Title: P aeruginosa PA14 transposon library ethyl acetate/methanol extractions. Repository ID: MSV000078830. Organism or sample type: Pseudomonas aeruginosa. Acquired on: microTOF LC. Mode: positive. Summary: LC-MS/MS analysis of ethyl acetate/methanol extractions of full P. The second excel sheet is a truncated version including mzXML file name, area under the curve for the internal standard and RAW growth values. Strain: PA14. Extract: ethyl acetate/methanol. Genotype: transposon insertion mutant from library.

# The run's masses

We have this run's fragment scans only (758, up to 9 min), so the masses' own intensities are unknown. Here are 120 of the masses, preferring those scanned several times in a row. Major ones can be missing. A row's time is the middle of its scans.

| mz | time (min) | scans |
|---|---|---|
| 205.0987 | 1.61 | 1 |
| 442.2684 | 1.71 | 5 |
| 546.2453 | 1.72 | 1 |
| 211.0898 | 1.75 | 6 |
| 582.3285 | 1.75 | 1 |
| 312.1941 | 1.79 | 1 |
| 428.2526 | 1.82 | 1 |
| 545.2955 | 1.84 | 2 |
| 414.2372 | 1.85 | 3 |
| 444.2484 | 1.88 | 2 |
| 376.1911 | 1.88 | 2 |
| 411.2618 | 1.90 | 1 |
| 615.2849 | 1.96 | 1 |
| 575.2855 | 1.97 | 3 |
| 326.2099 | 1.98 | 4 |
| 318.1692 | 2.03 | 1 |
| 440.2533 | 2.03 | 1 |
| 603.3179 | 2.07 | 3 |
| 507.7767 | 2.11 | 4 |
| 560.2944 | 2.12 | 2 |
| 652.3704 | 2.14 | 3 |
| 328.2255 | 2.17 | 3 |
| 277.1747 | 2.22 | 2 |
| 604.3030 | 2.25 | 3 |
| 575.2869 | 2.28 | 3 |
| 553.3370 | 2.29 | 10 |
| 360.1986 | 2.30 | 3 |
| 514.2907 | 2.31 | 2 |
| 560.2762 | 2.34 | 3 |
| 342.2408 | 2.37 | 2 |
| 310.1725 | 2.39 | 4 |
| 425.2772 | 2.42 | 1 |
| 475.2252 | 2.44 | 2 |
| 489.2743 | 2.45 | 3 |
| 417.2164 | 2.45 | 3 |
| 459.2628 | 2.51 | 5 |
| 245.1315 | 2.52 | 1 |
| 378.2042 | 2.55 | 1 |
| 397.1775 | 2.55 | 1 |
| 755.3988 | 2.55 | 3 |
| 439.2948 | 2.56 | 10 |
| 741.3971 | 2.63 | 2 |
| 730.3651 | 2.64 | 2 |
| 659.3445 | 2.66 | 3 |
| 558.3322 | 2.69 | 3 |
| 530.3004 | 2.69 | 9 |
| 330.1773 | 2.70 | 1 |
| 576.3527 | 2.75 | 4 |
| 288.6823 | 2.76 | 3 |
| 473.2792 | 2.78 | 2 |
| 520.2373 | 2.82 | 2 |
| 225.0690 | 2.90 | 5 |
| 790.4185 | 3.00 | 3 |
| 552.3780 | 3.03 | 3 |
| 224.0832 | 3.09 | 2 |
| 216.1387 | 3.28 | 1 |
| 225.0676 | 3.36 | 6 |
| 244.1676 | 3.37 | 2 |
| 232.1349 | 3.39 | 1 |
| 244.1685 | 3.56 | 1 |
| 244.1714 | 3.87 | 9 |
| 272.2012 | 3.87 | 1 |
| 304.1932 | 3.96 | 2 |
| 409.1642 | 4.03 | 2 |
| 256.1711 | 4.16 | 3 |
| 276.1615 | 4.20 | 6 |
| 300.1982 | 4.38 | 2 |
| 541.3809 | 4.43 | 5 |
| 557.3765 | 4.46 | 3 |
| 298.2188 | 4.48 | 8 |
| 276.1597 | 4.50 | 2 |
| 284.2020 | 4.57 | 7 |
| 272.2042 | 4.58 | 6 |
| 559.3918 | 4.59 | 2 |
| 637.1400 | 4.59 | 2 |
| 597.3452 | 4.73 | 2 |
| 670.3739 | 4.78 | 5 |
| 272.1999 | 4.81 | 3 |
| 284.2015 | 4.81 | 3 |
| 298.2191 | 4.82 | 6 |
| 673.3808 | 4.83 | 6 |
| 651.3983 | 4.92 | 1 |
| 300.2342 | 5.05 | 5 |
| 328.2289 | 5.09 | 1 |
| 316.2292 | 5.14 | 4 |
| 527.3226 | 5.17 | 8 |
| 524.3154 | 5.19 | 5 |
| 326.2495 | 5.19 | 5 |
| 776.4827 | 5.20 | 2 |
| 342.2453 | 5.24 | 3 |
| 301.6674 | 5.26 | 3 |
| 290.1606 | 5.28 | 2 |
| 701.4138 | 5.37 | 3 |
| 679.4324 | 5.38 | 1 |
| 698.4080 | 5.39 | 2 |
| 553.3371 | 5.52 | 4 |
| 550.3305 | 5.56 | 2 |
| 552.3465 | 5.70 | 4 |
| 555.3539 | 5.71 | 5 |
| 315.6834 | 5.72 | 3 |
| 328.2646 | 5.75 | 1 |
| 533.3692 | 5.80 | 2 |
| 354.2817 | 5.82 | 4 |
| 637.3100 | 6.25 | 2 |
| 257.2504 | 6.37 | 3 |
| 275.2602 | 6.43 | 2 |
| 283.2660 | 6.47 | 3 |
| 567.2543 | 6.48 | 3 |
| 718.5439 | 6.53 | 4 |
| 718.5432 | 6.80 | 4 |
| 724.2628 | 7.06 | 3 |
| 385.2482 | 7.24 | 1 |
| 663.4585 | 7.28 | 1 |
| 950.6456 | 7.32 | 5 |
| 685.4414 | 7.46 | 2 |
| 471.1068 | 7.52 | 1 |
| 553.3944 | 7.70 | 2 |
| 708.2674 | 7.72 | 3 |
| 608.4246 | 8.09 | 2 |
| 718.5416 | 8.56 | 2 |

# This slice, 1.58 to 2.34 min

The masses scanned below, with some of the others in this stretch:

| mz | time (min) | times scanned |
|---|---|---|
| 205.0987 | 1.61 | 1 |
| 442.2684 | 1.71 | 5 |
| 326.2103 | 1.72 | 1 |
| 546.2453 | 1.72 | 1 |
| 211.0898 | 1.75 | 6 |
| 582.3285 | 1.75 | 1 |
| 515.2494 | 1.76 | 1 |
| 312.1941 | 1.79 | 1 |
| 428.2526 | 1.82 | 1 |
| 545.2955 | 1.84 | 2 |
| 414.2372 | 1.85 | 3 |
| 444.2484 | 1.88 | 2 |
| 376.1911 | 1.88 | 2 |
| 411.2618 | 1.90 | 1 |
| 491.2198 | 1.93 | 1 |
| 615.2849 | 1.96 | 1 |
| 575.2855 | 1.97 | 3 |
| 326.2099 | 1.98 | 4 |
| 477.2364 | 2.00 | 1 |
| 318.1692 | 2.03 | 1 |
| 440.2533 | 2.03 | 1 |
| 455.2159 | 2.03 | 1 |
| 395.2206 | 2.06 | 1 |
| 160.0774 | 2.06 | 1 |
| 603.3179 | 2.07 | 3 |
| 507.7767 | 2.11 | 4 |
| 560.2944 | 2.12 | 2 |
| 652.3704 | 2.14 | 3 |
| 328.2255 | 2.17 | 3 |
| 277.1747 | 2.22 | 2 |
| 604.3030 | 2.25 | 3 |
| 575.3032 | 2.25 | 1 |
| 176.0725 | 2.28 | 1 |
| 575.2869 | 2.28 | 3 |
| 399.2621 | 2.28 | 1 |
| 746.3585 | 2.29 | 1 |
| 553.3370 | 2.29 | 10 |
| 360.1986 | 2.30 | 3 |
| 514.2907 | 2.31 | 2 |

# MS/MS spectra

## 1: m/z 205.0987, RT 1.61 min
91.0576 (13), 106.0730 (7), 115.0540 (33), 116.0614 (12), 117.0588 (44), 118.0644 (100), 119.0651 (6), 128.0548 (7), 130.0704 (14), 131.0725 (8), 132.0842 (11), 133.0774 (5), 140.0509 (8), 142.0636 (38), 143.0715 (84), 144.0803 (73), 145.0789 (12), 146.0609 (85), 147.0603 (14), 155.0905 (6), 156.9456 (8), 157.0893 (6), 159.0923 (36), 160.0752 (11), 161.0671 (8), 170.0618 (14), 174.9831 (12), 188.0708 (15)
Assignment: Likely Tryptophan, NC(Cc1c[nH]c2ccccc12)C(=O)O (C11H12N2O2, [M+H]+). Estimated probability 0.70.
Structure candidates for C11H12N2O2 [M+H]+, most likely first:
- Tryptophan, NC(Cc1c[nH]c2ccccc12)C(=O)O, p=70%
- something else, p=30%
Peaks:
- 188.0708 = C11H10NO2+ loss of NH3
- 170.0618 = C11H8NO+ loss of H2O + NH3
- 160.0752 = C10H10NO+ loss of CH3NO
- 159.0923 = C10H11N2+ tryptophan immonium
- 146.0609 = C9H8NO+ loss of C2H5NO
- 144.0803 = C10H10N+ loss of CH3NO2
- 142.0636 = C10H8N+ loss of CH5NO2
- 140.0509 = C10H6N+
- 133.0774 = C8H9N2+ loss of C3H4O2
- 118.0644 = C8H8N+ loss of C3H5NO2
- 115.0540 = C9H7+ loss of C2H6N2O2

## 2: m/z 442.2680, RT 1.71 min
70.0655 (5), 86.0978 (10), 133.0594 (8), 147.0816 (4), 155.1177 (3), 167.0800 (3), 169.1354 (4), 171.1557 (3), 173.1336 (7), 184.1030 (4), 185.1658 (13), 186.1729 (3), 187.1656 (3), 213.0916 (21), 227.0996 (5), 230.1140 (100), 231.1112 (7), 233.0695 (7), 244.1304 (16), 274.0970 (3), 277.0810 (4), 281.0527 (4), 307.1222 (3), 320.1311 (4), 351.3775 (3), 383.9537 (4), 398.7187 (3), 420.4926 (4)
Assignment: Ion C20H36N5O6+, likely [M+H]+ of C20H35N5O6; structure open. Estimated probability 0.83.
Structure candidates for C20H35N5O6 [M+H]+, most likely first:
- CCC(C)C(N)C(=O)NC(C(=O)N1CCCC1C(=O)NC(CC(N)=O)C(=O)O)C(C)C (in silico), p=6%
- CC(C)CC(N)C(=O)NC(C(=O)N1CCCC1C(=O)NC(CC(N)=O)C(=O)O)C(C)C (in silico), p=4%
- something else, p=90%
Peaks:
- 244.1304 = C10H18N3O4+ loss of C10H18N2O2
- 230.1140 = C9H16N3O4+
- 227.0996 = C5H15N4O6+
- 213.0916 = C14H13O2+
- 185.1658 = C10H21N2O+
- 173.1336 = C13H17+
- 169.1354 = C9H17N2O+
- 86.0978 = C5H12N+
- 70.0655 = C4H8N+

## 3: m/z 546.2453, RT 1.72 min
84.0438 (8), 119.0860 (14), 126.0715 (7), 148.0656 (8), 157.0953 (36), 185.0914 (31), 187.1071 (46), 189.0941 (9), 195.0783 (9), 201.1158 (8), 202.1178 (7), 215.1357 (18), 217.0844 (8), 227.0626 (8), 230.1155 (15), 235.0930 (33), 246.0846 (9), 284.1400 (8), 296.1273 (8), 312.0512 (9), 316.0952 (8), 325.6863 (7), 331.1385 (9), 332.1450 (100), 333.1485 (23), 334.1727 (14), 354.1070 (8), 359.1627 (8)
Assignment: Ion C22H36N5O11+, likely [M+H]+ of C22H35N5O11; structure open. This scan alone may not settle the call. Estimated probability 0.90.
Structure candidates for C22H35N5O11 [M+H]+, most likely first:
- CC(C)C(NC(=O)C(N)CC(=O)O)C(=O)N1CCCC1C(=O)NC(CO)C(=O)NC(CCC(=O)O)C(=O)O (in silico), p=17%
- something else, p=83%
Peaks:
- 316.0952 = C8H18N3O10+
- 235.0930 = C8H15N2O6+
- 202.1178 = C8H16N3O3+
- 187.1071 = C8H15N2O3+
- 185.0914 = C8H13N2O3+
- 119.0860 = C9H11+
- 84.0438 = C4H6NO+

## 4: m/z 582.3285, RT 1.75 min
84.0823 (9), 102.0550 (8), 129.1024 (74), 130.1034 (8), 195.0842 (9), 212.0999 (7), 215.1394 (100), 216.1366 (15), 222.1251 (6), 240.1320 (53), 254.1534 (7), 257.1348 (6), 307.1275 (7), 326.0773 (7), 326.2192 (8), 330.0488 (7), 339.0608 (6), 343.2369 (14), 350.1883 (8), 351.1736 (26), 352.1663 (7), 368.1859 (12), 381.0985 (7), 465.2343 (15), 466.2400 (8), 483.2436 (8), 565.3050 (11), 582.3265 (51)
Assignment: Ion C26H44N7O8+, likely [M+H]+ of C26H43N7O8; structure open. This scan alone may not settle the call. Estimated probability 0.89.
Peaks:
- 582.3265 = C26H44N7O8+ (precursor)
- 483.2436 = C22H35N4O8+ loss of C4H9N3
- 465.2343 = C22H33N4O7+ loss of C4H11N3O
- 339.0608 = C12H11N4O8+
- 254.1534 = C17H20NO+
- 215.1394 = C10H19N2O3+
- 129.1024 = C6H13N2O+
- 102.0550 = C4H8NO2+
- 84.0823 = C5H10N+

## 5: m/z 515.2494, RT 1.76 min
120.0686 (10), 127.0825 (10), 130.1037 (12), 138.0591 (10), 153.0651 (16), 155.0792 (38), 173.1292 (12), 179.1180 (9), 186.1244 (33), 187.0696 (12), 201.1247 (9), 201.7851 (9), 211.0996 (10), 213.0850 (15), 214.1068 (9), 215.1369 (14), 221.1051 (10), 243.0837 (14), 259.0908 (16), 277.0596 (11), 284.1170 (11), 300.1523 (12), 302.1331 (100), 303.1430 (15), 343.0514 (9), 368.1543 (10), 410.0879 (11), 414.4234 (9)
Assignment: Ion C21H35N6O9+, likely [M+H]+ of C21H34N6O9; structure open. This scan alone may not settle the call. Estimated probability 0.87.
Structure candidates for C21H34N6O9 [M+H]+, most likely first:
- CC(C)C(NC(=O)C(N)CC(N)=O)C(=O)N1CCCC1C(=O)NCC(=O)NC(CCC(=O)O)C(=O)O (in silico), p=17%
- something else, p=83%
Peaks:
- 368.1543 = C15H22N5O6+ loss of C6H13NO3
- 343.0514 = C11H11N4O9+ loss of C10H24N2
- 284.1170 = C7H18N5O7+
- 201.1247 = C9H17N2O3+
- 186.1244 = C8H16N3O2+
- 179.1180 = C10H15N2O+
- 173.1292 = C8H17N2O2+
- 153.0651 = C7H9N2O2+

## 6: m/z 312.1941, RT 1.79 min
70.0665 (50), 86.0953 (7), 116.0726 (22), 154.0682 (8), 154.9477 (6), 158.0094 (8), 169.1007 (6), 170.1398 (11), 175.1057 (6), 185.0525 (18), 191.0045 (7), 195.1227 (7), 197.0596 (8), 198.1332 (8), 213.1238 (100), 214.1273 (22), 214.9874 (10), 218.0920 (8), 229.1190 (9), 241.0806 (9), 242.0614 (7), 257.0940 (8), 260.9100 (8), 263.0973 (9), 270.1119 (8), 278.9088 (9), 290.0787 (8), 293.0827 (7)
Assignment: Tentatively Val-pro-pro, CC(C)C(N)C(=O)N1CCCC1C(=O)N1CCCC1C(=O)O or a related isomer (C15H25N3O4, [M+H]+). Estimated probability 0.52.
Peaks:
- 229.1190 = C10H17N2O4+ loss of C5H9N
- 213.1238 = C10H17N2O3+ loss of C5H9NO
- 175.1057 = C7H15N2O3+ loss of C8H11NO
- 169.1007 = C13H13+
- 86.0953 = C5H12N+
- 70.0665 = C4H8N+

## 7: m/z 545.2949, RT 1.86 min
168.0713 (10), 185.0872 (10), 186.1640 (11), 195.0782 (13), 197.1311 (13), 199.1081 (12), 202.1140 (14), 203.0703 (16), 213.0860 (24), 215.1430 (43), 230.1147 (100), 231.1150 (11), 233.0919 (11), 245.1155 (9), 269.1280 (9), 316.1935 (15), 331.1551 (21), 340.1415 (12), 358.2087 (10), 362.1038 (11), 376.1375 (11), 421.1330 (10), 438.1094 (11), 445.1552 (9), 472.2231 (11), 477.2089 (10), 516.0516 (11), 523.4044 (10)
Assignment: Ion C23H41N6O9+, likely [M+H]+ of C23H40N6O9; structure open. This scan alone may not settle the call. Estimated probability 0.91.
Peaks:
- 376.1375 = C14H22N3O9+ loss of C9H19N3
- 340.1415 = C16H22NO7+
- 331.1551 = C8H23N6O8+
- 269.1280 = C16H17N2O2+
- 233.0919 = C12H13N2O3+
- 215.1430 = C15H19O+
- 203.0703 = C12H11O3+
- 199.1081 = C9H15N2O3+
- 197.1311 = C15H17+

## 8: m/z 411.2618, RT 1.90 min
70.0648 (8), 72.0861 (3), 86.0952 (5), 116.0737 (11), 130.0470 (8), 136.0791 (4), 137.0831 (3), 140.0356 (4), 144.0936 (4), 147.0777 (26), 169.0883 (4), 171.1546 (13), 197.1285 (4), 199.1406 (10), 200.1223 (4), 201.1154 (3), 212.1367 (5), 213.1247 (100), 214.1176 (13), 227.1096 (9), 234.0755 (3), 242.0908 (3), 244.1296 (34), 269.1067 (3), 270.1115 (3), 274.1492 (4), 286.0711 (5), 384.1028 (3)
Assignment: Tentatively CC(C)C(N)C(=O)NC(C(=O)N1CCCC1C(=O)N1CCCC1C(=O)O)C(C)C or a related isomer (C20H34N4O5, [M+H]+). Estimated probability 0.68.
Peaks:
- 244.1296 = C10H18N3O4+ loss of C10H17NO
- 214.1176 = C9H16N3O3+ loss of C11H19NO2
- 213.1247 = C10H17N2O3+ loss of C10H18N2O2
- 147.0777 = C5H11N2O3+
- 86.0952 = C5H12N+
- 70.0648 = C4H8N+

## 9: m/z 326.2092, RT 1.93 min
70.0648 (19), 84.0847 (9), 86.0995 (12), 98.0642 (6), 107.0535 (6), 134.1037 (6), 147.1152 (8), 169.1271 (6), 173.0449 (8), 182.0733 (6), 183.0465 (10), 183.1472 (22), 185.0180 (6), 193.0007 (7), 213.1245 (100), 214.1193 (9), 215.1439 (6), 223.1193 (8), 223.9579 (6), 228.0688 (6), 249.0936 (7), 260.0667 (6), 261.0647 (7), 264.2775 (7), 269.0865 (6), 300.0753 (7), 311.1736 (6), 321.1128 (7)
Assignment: Ion formula probably C16H28N3O4+. Estimated probability 0.58.
Structure candidates for C16H27N3O4 [M+H]+, most likely first:
- Ile-Pro-Pro, CCC(C)C(N)C(=O)N1CCCC1C(=O)N1CCCC1C(=O)O, p=38%
- Leu-Pro-Pro, CC(C)CC(N)C(=O)N1CCCC1C(=O)N1CCCC1C(=O)O, p=14%
- something else, p=48%
Peaks:
- 215.1439 = C15H19O+
- 214.1193 = C9H16N3O3+ loss of C7H12O
- 213.1245 = C10H17N2O3+ loss of C6H11NO
- 183.1472 = C10H19N2O+ loss of C6H9NO3
- 147.1152 = C11H15+ loss of C5H13N3O4
- 70.0648 = C4H8N+

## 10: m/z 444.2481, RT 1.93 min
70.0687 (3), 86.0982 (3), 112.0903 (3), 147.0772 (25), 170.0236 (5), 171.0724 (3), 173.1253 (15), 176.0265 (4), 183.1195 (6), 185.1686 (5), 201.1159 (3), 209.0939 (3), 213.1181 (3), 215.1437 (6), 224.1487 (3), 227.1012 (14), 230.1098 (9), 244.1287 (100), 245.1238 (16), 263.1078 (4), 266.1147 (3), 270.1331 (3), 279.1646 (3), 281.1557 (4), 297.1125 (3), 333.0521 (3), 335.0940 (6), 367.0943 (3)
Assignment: Ion C19H34N5O7+, likely [M+H]+ of C19H33N5O7; structure open. This scan alone may not settle the call. Estimated probability 0.74.
Structure candidates for C19H33N5O7 [M+H]+, most likely first:
- CC(C)C(NC(=O)C(N)C(C)O)C(=O)N1CCCC1C(=O)NC(CCC(N)=O)C(=O)O (in silico), p=6%
- CCC(C)C(NC(=O)C(N)CO)C(=O)N1CCCC1C(=O)NC(CCC(N)=O)C(=O)O (in silico), p=4%
- something else, p=90%
Peaks:
- 245.1238 = C9H17N4O4+ loss of C10H17NO3
- 244.1287 = C10H18N3O4+
- 215.1437 = C15H19O+
- 147.0772 = C5H11N2O3+

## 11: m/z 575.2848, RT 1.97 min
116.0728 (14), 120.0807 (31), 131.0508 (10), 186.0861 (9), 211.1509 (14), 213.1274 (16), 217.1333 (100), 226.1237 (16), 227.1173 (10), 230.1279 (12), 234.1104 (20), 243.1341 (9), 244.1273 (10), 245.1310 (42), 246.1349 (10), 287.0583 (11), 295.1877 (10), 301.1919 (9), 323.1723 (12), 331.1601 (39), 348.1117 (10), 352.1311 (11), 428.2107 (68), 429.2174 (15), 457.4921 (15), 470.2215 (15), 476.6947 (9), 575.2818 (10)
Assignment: Tentatively NC(=O)CCC(NC(=O)C1CCCN1C(=O)C1CCCN1C(=O)C(N)Cc1ccccc1)C(=O)NC(CO)C(=O)O or a related isomer (C27H38N6O8, [M+H]+). This scan alone may not settle the call. Estimated probability 0.57.
Peaks:
- 575.2818 = C27H39N6O8+ (precursor)
- 230.1279 = C13H16N3O+
- 227.1173 = C14H15N2O+
- 226.1237 = C15H16NO+
- 217.1333 = C13H17N2O+
- 213.1274 = C15H17O+
- 186.0861 = C7H12N3O3+
- 131.0508 = C9H7O+
- 120.0807 = C8H10N+

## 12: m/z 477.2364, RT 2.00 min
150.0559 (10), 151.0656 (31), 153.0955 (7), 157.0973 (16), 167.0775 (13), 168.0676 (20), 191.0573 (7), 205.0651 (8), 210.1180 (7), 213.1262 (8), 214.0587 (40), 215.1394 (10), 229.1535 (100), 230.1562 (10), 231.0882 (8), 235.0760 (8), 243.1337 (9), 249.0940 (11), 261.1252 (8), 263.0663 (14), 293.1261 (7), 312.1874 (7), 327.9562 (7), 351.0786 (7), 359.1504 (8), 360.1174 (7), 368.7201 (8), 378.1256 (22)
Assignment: Ion C20H37N4O7S+, likely [M+H]+ of C20H36N4O7S; structure open. This scan alone may not settle the call. Estimated probability 0.78.
Structure candidates for C20H36N4O7S [M+H]+, most likely first:
- CCC(C)C(NC(=O)C1CCCN1C(=O)C(CCS(C)=O)NC(=O)C(N)C(C)O)C(=O)O (in silico), p=7%
- CC(C)CC(NC(=O)C1CCCN1C(=O)C(CCS(C)=O)NC(=O)C(N)C(C)O)C(=O)O (in silico), p=3%
- something else, p=90%
Peaks:
- 293.1261 = C10H21N4O4S+ loss of C10H16O3
- 263.0663 = C4H15N4O7S+
- 243.1337 = C11H19N2O4+
- 229.1535 = C11H21N2O3+
- 215.1394 = C10H19N2O3+
- 213.1262 = C15H17O+
- 191.0573 = C8H7N4O2+
- 157.0973 = C7H13N2O2+
- 150.0559 = C8H8NO2+

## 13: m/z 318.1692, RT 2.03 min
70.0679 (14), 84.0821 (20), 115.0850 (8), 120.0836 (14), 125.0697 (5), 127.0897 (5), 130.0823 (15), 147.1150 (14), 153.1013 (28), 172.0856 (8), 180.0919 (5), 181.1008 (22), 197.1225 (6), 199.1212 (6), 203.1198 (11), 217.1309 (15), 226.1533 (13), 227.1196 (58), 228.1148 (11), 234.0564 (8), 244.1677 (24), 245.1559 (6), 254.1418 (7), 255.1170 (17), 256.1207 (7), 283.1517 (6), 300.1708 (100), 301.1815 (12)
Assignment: Ion formula probably C18H24NO4+. This scan alone may not settle the call. Some main peaks are unassigned, so the spectrum may be mixed.

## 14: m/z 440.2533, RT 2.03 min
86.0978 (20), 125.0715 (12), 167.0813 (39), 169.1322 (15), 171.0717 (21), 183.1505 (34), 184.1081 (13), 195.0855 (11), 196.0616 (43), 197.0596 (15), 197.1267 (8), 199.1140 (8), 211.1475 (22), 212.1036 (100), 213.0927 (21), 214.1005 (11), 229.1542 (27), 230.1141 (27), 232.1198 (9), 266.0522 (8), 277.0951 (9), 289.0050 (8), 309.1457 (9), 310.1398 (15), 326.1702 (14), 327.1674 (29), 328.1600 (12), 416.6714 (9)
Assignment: Ion C20H34N5O6+, likely [M+H]+ of C20H33N5O6; structure open. This scan alone may not settle the call. Estimated probability 0.91.
Structure candidates for C20H33N5O6 [M+H]+, most likely first:
- CCC(C)C(N)C(=O)N1CCCC1C(=O)NC(CC(N)=O)C(=O)N1CCCC1C(=O)O (in silico), p=6%
- CC(C)CC(N)C(=O)N1CCCC1C(=O)NC(CC(N)=O)C(=O)N1CCCC1C(=O)O (in silico), p=5%
- something else, p=89%
Peaks:
- 328.1600 = C13H22N5O5+ loss of C7H12O
- 326.1702 = C15H24N3O5+ loss of C5H10N2O
- 310.1398 = C14H20N3O5+ loss of C6H14N2O
- 309.1457 = C15H21N2O5+ loss of C5H13N3O
- 230.1141 = C9H16N3O4+
- 229.1542 = C11H21N2O3+
- 213.0927 = C14H13O2+
- 212.1036 = C9H14N3O3+
- 211.1475 = C16H19+
- 199.1140 = C14H15O+
- 197.0596 = C13H9O2+
- 184.1081 = C8H14N3O2+
- 183.1505 = C10H19N2O+
- 167.0813 = C8H11N2O2+
- 125.0715 = C6H9N2O+
- 86.0978 = C5H12N+

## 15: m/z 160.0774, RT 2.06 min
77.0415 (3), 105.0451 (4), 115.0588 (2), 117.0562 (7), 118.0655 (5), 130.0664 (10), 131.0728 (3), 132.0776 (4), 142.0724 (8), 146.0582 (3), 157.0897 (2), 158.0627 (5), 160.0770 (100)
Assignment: Ion formula probably C10H10NO+. This scan alone may not settle the call.

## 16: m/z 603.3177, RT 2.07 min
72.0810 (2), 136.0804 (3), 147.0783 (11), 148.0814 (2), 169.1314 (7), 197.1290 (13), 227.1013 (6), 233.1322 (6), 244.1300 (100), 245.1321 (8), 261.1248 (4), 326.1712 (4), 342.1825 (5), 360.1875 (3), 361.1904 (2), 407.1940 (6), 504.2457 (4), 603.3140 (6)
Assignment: [M+H]+ of C29H42N6O8; probably CC(C)C(N)C(=O)N1CCCC1C(=O)NC(Cc1ccc(O)cc1)C(=O)N1CCCC1C(=O)NC(CCC(N)=O)C(=O)O or a near isomer. Estimated probability 0.73. Class: Polypeptides. This scan alone may not settle the call.
Peaks:
- 603.3140 = C29H43N6O8+ (precursor)
- 342.1825 = C19H24N3O3+
- 244.1300 = C10H18N3O4+
- 233.1322 = C18H17+
- 197.1290 = C10H17N2O2+

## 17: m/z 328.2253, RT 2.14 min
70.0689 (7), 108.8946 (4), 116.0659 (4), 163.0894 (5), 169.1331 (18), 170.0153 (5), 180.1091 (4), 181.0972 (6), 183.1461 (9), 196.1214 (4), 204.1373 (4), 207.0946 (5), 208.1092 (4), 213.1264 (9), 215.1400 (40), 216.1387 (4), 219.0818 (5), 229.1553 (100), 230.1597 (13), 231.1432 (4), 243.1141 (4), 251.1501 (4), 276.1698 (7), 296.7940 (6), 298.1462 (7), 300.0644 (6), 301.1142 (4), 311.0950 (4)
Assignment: Ion formula probably C16H30N3O4+. Estimated probability 0.58.
Structure candidates for C16H29N3O4 [M+H]+, most likely first:
- CCC(C)C(NC(=O)C1CCCN1C(=O)C(N)C(C)C)C(=O)O, p=21%
- Diprotin B, CC(C)CC(NC(=O)C1CCCN1C(=O)C(N)C(C)C)C(=O)O, p=17%
- Ile-Pro-Val, CCC(C)C(N)C(=O)N1CCCC1C(=O)NC(C(=O)O)C(C)C, p=7%
- something else, p=55%
Peaks:
- 276.1698 = C15H22N3O2+
- 229.1553 = C11H21N2O3+ loss of C5H9NO
- 216.1387 = C14H18NO+
- 215.1400 = C10H19N2O3+ loss of C6H11NO
- 213.1264 = C15H17O+
- 204.1373 = C13H18NO+
- 181.0972 = C9H13N2O2+ loss of C7H17NO2
- 169.1331 = C9H17N2O+ loss of C7H13NO3

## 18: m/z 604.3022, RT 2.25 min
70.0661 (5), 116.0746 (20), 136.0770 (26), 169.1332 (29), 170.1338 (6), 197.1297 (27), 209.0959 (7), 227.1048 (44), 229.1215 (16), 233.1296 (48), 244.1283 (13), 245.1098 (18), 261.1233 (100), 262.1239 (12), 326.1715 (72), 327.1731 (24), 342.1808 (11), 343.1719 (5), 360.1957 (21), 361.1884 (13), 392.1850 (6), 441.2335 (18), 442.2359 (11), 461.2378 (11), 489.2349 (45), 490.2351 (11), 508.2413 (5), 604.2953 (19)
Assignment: [M+H]+ of C29H41N5O9; probably beta-casochemotide-1, CC(C)C(NC(=O)C1CCCN1C(=O)C(N)Cc1ccc(O)cc1)C(=O)NC(CCC(=O)O)C(=O)N1CCCC1C(=O)O or a near isomer. Estimated probability 0.73. Class: Polypeptides.
Peaks:
- 604.2953 = C29H42N5O9+ (precursor)
- 489.2349 = C24H33N4O7+ loss of C5H9NO2
- 461.2378 = C23H33N4O6+ loss of C6H9NO3
- 442.2359 = C24H32N3O5+ loss of C5H10N2O4
- 261.1233 = C14H17N2O3+
- 244.1283 = C10H18N3O4+
- 229.1215 = C15H17O2+
- 209.0959 = C15H13O+
- 197.1297 = C10H17N2O2+
- 169.1332 = C9H17N2O+
- 136.0770 = C8H10NO+
- 70.0661 = C4H8N+

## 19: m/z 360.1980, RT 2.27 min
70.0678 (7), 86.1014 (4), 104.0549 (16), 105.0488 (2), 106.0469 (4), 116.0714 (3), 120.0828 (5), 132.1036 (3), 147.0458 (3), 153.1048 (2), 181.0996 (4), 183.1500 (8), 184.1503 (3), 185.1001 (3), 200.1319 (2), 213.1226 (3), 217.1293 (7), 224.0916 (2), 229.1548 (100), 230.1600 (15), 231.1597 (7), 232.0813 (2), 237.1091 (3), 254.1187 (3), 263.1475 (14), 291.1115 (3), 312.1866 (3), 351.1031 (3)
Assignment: Ion formula probably C16H30N3O4S+. This scan alone may not settle the call. Estimated probability 0.63.
Structure candidates for C16H29N3O4S [M+H]+, most likely first:
- Met-Pro-Ile, CCC(C)C(NC(=O)C1CCCN1C(=O)C(N)CCSC)C(=O)O, p=17%
- CSCCC(N)C(=O)N1CCC(C(=O)NC(C(=O)O)C(C)C)CC1, p=8%
- Met-Pro-Leu, CSCCC(N)C(=O)N1CCCC1C(=O)NC(CC(C)C)C(=O)O, p=6%
- Ile-Pro-Met, CCC(C)C(N)C(=O)N1CCCC1C(=O)NC(CCSC)C(=O)O, p=3%
- something else, p=66%
Peaks:
- 229.1548 = C11H21N2O3+ loss of C5H9NOS
- 183.1500 = C10H19N2O+ loss of C6H11NO3S
- 120.0828 = C5H14NS+

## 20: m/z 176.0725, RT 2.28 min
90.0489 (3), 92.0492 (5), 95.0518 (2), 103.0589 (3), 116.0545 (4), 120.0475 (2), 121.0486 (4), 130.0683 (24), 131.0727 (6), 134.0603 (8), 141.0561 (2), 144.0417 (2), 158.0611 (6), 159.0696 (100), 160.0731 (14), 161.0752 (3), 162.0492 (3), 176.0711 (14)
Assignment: Ion C10H10NO2+, likely [M+H]+ of C10H9NO2; structure open. This scan alone may not settle the call. Estimated probability 0.84.
Structure candidates for C10H9NO2 [M+H]+, most likely first:
- Cc1cc(O)c2ccccc2[n+]1[O-] (in silico), p=14%
- something else, p=86%
Peaks:
- 176.0711 = C10H10NO2+ (precursor)
- 158.0611 = C10H8NO+ loss of H2O
- 134.0603 = C8H8NO+ loss of C2H2O
- 92.0492 = C6H6N+ loss of C4H4O2

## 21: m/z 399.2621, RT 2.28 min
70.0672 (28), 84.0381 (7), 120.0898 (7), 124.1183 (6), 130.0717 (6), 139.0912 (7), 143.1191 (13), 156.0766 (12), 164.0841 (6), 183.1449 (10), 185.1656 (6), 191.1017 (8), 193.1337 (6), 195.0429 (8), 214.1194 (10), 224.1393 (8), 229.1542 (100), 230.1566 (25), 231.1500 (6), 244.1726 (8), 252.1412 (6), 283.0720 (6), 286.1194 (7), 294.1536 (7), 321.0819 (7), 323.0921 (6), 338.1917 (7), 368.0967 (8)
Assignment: Ion formula probably C19H35N4O5+. Estimated probability 0.63.
Structure candidates for C19H34N4O5 [M+H]+, most likely first:
- CCC(C)C(NC(=O)C1CCCN1C(=O)C(NC(=O)C(C)N)C(C)C)C(=O)O, p=14%
- CCC(C)C(NC(=O)C1CCCN1C(=O)C(NC(=O)CN)C(C)CC)C(=O)O (in silico), p=3%
- something else, p=83%
Peaks:
- 252.1412 = C17H18NO+
- 229.1542 = C11H21N2O3+ loss of C8H14N2O2
- 224.1393 = C11H18N3O2+ loss of C8H17NO3
- 214.1194 = C9H16N3O3+ loss of C10H19NO2
- 195.0429 = C13H7O2+
- 193.1337 = C11H17N2O+
- 191.1017 = C7H15N2O4+
- 185.1656 = C10H21N2O+
- 156.0766 = C6H10N3O2+
- 143.1191 = C7H15N2O+

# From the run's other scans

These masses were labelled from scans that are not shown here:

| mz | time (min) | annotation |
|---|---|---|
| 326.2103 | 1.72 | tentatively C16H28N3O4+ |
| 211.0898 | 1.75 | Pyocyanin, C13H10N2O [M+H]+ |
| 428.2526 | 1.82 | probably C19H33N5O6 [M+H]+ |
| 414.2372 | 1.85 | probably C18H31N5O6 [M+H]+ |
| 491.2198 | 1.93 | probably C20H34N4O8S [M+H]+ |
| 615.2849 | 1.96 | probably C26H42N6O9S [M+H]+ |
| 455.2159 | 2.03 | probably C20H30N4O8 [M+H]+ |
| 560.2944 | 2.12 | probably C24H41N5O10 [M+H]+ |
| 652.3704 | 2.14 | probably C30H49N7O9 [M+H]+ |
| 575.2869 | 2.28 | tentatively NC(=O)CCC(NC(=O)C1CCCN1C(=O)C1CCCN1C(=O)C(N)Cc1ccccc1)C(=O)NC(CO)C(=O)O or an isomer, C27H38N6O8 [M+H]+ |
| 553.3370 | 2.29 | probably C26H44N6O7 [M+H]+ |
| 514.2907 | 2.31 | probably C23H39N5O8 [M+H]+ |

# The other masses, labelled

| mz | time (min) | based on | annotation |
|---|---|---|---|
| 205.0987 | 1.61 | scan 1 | likely Tryptophan, C11H12N2O2 [M+H]+ |
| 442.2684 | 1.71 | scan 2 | probably C20H35N5O6 [M+H]+ |
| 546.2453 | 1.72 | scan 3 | probably C22H35N5O11 [M+H]+ |
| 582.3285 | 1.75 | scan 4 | probably C26H43N7O8 [M+H]+ |
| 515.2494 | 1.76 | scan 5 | probably C21H34N6O9 [M+H]+ |
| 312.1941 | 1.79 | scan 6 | tentatively Val-pro-pro or an isomer, C15H25N3O4 [M+H]+ |
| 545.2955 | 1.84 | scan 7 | probably C23H40N6O9 [M+H]+ |
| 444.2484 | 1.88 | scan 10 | probably C19H33N5O7 [M+H]+ |
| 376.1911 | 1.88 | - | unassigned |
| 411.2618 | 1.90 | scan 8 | tentatively CC(C)C(N)C(=O)NC(C(=O)N1CCCC1C(=O)N1CCCC1C(=O)O)C(C)C or an isomer, C20H34N4O5 [M+H]+ |
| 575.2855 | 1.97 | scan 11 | tentatively NC(=O)CCC(NC(=O)C1CCCN1C(=O)C1CCCN1C(=O)C(N)Cc1ccccc1)C(=O)NC(CO)C(=O)O or an isomer, C27H38N6O8 [M+H]+ |
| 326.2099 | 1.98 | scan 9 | tentatively C16H28N3O4+ |
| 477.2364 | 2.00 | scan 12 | probably C20H36N4O7S [M+H]+ |
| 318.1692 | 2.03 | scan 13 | tentatively C18H24NO4+ (the spectrum may be mixed) |
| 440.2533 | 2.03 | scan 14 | probably C20H33N5O6 [M+H]+ |
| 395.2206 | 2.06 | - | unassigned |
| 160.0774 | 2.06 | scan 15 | tentatively C10H10NO+ |
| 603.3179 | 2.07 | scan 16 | likely CC(C)C(N)C(=O)N1CCCC1C(=O)NC(Cc1ccc(O)cc1)C(=O)N1CCCC1C(=O)NC(CCC(N)=O)C(=O)O or an isomer, C29H42N6O8 [M+H]+ |
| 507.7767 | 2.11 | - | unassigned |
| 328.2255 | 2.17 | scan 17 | tentatively C16H30N3O4+ |
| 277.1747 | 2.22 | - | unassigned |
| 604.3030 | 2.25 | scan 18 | likely beta-casochemotide-1 or an isomer, C29H41N5O9 [M+H]+ |
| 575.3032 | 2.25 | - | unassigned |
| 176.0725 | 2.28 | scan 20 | probably C10H9NO2 [M+H]+ |
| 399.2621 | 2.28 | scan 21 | tentatively C19H35N4O5+ |
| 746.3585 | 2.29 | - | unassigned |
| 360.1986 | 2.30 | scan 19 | tentatively C16H30N3O4S+ |